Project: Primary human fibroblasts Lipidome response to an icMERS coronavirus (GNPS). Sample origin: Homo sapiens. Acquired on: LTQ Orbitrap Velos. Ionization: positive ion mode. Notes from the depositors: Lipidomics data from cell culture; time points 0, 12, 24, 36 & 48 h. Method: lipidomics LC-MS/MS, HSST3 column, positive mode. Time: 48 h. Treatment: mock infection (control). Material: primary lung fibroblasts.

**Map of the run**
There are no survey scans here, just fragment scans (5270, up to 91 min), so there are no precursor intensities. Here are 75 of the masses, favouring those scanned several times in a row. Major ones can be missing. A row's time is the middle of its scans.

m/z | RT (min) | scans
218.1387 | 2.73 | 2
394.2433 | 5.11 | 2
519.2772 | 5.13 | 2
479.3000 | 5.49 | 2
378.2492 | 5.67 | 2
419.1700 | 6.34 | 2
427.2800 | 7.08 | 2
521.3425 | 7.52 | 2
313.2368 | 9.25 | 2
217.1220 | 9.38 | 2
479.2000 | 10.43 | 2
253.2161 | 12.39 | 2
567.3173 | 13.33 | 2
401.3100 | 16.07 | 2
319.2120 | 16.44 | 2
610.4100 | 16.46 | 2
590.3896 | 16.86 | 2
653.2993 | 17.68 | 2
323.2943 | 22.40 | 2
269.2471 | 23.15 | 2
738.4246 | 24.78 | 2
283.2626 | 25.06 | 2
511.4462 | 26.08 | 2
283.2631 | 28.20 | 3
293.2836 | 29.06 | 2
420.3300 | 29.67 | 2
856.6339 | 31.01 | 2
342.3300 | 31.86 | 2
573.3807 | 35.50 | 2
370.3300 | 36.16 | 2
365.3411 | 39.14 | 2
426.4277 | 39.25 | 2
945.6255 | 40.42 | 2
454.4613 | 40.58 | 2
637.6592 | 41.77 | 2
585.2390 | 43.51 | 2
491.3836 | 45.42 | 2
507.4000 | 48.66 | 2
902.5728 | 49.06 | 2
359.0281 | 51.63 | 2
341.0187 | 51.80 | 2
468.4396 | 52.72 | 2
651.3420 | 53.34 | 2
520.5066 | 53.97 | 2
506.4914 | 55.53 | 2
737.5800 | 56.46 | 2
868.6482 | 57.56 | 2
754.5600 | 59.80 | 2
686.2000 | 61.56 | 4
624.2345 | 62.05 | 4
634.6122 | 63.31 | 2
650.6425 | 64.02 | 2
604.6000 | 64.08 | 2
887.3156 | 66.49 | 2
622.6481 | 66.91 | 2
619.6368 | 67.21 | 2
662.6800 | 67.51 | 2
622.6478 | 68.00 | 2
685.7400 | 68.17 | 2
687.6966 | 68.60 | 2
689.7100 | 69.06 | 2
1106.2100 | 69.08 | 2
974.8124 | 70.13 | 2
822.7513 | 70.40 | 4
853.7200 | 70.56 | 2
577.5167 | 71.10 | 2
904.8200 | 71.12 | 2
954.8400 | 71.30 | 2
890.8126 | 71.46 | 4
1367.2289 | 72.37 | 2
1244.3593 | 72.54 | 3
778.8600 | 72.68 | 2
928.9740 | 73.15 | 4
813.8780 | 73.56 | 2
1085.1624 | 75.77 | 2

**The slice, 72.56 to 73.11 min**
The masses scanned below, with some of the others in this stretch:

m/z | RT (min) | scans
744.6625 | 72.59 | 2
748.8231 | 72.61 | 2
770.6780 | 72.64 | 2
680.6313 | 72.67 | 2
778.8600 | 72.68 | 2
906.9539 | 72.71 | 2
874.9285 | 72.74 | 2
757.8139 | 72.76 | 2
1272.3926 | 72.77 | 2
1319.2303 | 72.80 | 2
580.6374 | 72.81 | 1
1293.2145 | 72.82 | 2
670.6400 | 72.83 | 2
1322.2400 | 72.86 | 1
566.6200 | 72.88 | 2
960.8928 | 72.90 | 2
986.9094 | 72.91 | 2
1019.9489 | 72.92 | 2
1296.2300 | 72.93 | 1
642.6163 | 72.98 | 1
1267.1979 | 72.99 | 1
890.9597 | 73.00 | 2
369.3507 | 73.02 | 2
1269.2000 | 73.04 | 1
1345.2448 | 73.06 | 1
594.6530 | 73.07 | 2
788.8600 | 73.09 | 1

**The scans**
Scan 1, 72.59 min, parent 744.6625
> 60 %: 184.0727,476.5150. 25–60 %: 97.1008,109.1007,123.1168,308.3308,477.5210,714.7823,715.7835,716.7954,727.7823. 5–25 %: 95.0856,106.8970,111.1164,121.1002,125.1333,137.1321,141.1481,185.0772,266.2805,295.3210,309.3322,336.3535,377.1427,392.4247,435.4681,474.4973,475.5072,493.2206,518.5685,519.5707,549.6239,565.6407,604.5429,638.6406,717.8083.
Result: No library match. Formula candidates: C44H91NO5P+ 0.09. By mass alone: 137.1321 C10H17+, 125.1333 C9H17+, 123.1168 C9H15+, 111.1164 C8H15+, 109.1007 C8H13+, 97.1008 C7H13+, 95.0856 C7H11+.

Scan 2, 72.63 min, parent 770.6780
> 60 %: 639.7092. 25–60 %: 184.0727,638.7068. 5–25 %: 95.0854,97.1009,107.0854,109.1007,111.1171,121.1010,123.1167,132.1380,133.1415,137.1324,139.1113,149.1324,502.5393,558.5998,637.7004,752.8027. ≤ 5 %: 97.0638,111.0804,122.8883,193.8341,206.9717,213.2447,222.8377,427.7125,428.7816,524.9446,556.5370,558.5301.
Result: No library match. Formula: undetermined. By mass alone: 149.1324 C11H17+, 137.1324 C10H17+, 132.1380 C7H18NO+, 123.1167 C9H15+, 121.1010 C9H13+, 111.1171 C8H15+, 109.1007 C8H13+, 107.0854 C8H11+, 97.1009 C7H13+, 95.0854 C7H11+.

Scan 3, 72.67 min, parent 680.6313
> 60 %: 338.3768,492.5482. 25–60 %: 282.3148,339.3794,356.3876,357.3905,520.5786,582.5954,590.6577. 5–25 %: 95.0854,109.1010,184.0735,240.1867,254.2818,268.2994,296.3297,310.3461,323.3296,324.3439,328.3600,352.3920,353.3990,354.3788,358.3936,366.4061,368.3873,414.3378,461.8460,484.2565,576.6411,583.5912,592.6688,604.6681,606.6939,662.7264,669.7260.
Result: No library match. Formula candidates: C46H82NO2+ 0.58. Top candidate: [M+NH4]+ of C46H78O2. Assuming C46H82NO2+: fragment formulas: 582.5954 C41H76N+, 520.5786 C36H74N+, 492.5482 C34H70N+, 414.3378 C27H44NO2+, 368.3873 C24H50NO+, 366.4061 C25H52N+, 356.3876 C23H50NO+, 352.3920 C24H50N+, 338.3768 C23H48N+, 323.3296 C22H43O+, 310.3461 C21H44N+, 296.3297 C20H42N+, 282.3148 C19H40N+, 268.2994 C18H38N+, 254.2818 C17H36N+, 109.1010 C8H13+, 95.0854 C7H11+.

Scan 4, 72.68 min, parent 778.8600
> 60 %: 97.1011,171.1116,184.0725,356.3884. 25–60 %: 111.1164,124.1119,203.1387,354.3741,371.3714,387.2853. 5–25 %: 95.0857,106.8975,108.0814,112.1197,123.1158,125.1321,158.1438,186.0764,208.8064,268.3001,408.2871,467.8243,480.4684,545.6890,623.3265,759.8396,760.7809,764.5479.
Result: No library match. Formula: undetermined. By mass alone: 125.1321 C9H17+, 124.1119 C8H14N+, 111.1164 C8H15+, 108.0814 C7H10N+, 97.1011 C7H13+, 95.0857 C7H11+.

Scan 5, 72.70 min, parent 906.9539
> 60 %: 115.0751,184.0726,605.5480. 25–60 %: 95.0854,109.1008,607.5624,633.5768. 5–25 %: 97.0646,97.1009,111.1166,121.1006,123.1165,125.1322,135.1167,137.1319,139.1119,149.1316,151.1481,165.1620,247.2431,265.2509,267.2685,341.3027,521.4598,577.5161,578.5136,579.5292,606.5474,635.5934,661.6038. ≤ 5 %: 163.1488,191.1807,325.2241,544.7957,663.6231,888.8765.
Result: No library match. Formula: undetermined. By mass alone: 151.1481 C11H19+, 137.1319 C10H17+, 135.1167 C10H15+, 125.1322 C9H17+, 123.1165 C9H15+, 121.1006 C9H13+, 111.1166 C8H15+, 109.1008 C8H13+, 97.1009 C7H13+, 95.0854 C7H11+.

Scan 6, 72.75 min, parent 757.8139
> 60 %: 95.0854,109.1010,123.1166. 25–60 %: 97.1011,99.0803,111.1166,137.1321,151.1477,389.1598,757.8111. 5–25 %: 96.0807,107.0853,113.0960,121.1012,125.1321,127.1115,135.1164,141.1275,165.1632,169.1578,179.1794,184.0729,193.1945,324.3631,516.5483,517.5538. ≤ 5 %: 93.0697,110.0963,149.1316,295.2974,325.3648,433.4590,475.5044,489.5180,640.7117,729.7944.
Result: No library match. Formula candidates: C53H105O+ 0.40. By mass alone: 165.1632 C12H21+, 151.1477 C11H19+, 137.1321 C10H17+, 135.1164 C10H15+, 125.1321 C9H17+, 123.1166 C9H15+, 121.1012 C9H13+, 111.1166 C8H15+, 109.1010 C8H13+, 107.0853 C8H11+, 97.1011 C7H13+, 96.0807 C6H10N+, 95.0854 C7H11+.

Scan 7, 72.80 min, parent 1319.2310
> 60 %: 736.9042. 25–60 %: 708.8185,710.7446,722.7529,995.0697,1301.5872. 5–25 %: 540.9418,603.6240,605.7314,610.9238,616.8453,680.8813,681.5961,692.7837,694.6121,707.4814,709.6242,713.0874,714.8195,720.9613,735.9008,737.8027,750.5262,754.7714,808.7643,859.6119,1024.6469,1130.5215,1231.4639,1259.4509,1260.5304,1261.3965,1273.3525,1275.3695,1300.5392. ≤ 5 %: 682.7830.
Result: Best ion formula, uncertain: C90H160NO4+. Another ion of the same compound would help confirm this. Some main peaks are unassigned, so the spectrum may be mixed.

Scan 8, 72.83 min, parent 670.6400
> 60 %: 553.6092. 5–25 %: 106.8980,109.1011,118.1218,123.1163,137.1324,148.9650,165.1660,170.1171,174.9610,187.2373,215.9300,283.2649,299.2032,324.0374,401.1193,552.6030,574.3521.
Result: Best ion formula, uncertain: C45H82NO2+. What was isolated is the M+2 isotope of that ion.

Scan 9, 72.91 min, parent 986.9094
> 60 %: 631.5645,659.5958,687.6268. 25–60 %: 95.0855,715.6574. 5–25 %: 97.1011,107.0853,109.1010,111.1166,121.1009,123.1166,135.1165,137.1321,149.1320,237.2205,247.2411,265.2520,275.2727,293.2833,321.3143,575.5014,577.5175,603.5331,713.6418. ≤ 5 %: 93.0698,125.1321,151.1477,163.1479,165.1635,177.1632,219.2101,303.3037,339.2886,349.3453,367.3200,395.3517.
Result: Level 3: TG 60:3 | C63H116O6 | [M+NH4]+.
Peaks:
93.0698 C7H9+
95.0855 C7H11+
97.1011 C7H13+
107.0853 C8H11+
109.1010 C8H13+
111.1166 C8H15+
121.1009 C9H13+
123.1166 C9H15+
135.1165 C10H15+
137.1321 C10H17+
149.1320 C11H17+
151.1477 C11H19+
163.1479 C12H19+
237.2205 C16H29O+
247.2411 C18H31+
265.2520 C18H33O+
275.2727 C20H35+
293.2833 C20H37O+
303.3037 C22H39+
321.3143 C22H41O+
349.3453 C24H45O+
367.3200 C23H43O3+
395.3517 C25H47O3+
575.5014 C37H67O4+
577.5175 C37H69O4+
603.5331 C39H71O4+
631.5645 C41H75O4+
659.5958 C43H79O4+
687.6268 C45H83O4+
713.6418 C47H85O4+
715.6574 C47H87O4+

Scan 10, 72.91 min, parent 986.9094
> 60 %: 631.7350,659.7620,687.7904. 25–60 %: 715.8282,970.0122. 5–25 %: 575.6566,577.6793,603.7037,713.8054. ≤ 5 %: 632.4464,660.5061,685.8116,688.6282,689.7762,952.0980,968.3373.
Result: Best ion formula, uncertain: C63H120NO6+.

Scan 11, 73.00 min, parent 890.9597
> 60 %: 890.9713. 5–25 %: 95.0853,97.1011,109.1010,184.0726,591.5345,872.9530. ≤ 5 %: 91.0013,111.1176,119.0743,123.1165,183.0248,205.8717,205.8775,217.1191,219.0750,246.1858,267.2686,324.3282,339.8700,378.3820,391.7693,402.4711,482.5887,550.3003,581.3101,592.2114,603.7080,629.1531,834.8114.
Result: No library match. Formula: undetermined. Mass differences fit H2O to 872.9530. By mass alone: 123.1165 C9H15+, 111.1176 C8H15+, 109.1010 C8H13+, 97.1011 C7H13+, 95.0853 C7H11+.

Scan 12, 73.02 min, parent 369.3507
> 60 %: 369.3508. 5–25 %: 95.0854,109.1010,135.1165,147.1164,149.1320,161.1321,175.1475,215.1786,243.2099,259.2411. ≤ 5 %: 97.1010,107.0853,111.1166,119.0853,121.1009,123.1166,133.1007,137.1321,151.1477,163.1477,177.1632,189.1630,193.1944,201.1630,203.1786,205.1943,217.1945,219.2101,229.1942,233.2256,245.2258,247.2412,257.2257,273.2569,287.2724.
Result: Composition C27H45+; not identified further. (p = 1.00).
Peaks:
95.0854 C7H11+
97.1010 C7H13+
107.0853 C8H11+
109.1010 C8H13+
111.1166 C8H15+
119.0853 C9H11+
121.1009 C9H13+
123.1166 C9H15+
133.1007 C10H13+
135.1165 C10H15+
137.1321 C10H17+
147.1164 C11H15+
149.1320 C11H17+
151.1477 C11H19+
161.1321 C12H17+
163.1477 C12H19+
175.1475 C13H19+
177.1632 C13H21+
189.1630 C14H21+
193.1944 C14H25+
201.1630 C15H21+
203.1786 C15H23+
205.1943 C15H25+
215.1786 C16H23+
217.1945 C16H25+
219.2101 C16H27+
229.1942 C17H25+
233.2256 C17H29+
243.2099 C18H27+
245.2258 C18H29+
247.2412 C18H31+
257.2257 C19H29+
259.2411 C19H31+
273.2569 C20H33+ (C7H12 lost)
287.2724 C21H35+ (C6H10 lost)
369.3508 precursor

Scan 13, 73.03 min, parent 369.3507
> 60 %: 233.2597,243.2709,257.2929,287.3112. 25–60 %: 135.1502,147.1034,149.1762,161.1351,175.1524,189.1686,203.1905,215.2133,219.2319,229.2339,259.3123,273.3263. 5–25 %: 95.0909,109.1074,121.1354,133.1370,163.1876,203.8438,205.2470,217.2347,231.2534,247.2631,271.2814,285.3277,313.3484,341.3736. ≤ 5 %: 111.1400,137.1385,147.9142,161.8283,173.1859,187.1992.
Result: Composition C27H45+; not identified further. A better scan would help confirm this. Some main peaks are unassigned, so the spectrum may be mixed.

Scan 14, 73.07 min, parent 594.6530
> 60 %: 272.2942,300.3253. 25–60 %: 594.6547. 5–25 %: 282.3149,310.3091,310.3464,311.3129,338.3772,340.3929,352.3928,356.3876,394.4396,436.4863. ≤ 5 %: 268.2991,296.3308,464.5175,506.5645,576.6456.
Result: Composition C40H84NO+; not identified further. (p = 0.97).
Peaks:
272.2942 C17H38NO+
282.3149 C19H40N+
300.3253 C19H42NO+
310.3464 C21H44N+
338.3772 C23H48N+
340.3929 C23H50N+
352.3928 C24H50N+
356.3876 C23H50NO+
394.4396 C27H56N+
436.4863 C30H62N+
594.6547 precursor

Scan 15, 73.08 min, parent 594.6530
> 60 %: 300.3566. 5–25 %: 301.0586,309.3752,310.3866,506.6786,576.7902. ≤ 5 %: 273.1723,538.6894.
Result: Composition C40H84NO+; not identified further. A better scan would help confirm this. Some main peaks are unassigned, so the spectrum may be mixed.

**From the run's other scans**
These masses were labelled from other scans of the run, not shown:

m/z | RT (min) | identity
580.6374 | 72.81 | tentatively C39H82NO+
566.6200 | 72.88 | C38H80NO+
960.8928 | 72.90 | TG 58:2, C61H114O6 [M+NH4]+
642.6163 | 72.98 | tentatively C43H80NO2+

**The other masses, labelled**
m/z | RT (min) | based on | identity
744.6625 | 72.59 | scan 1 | not assigned
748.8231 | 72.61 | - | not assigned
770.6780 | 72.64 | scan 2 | not assigned
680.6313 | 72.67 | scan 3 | not assigned
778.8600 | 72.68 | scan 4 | not assigned
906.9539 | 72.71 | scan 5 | not assigned
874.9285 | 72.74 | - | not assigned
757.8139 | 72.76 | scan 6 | not assigned
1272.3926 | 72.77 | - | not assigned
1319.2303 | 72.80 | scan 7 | tentatively C90H160NO4+ (the spectrum may be mixed)
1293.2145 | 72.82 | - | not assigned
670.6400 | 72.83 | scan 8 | perhaps an isotope peak of C45H82NO2+
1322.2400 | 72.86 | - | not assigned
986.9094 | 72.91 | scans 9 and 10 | TG 60:3, C63H116O6 [M+NH4]+
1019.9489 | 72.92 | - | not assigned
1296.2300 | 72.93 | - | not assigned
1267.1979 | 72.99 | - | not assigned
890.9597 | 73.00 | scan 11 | not assigned
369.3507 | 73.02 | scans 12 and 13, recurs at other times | C27H45+ (perhaps background, or a peak's tail)
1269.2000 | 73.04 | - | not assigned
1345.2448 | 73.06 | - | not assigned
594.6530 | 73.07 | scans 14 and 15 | C40H84NO+
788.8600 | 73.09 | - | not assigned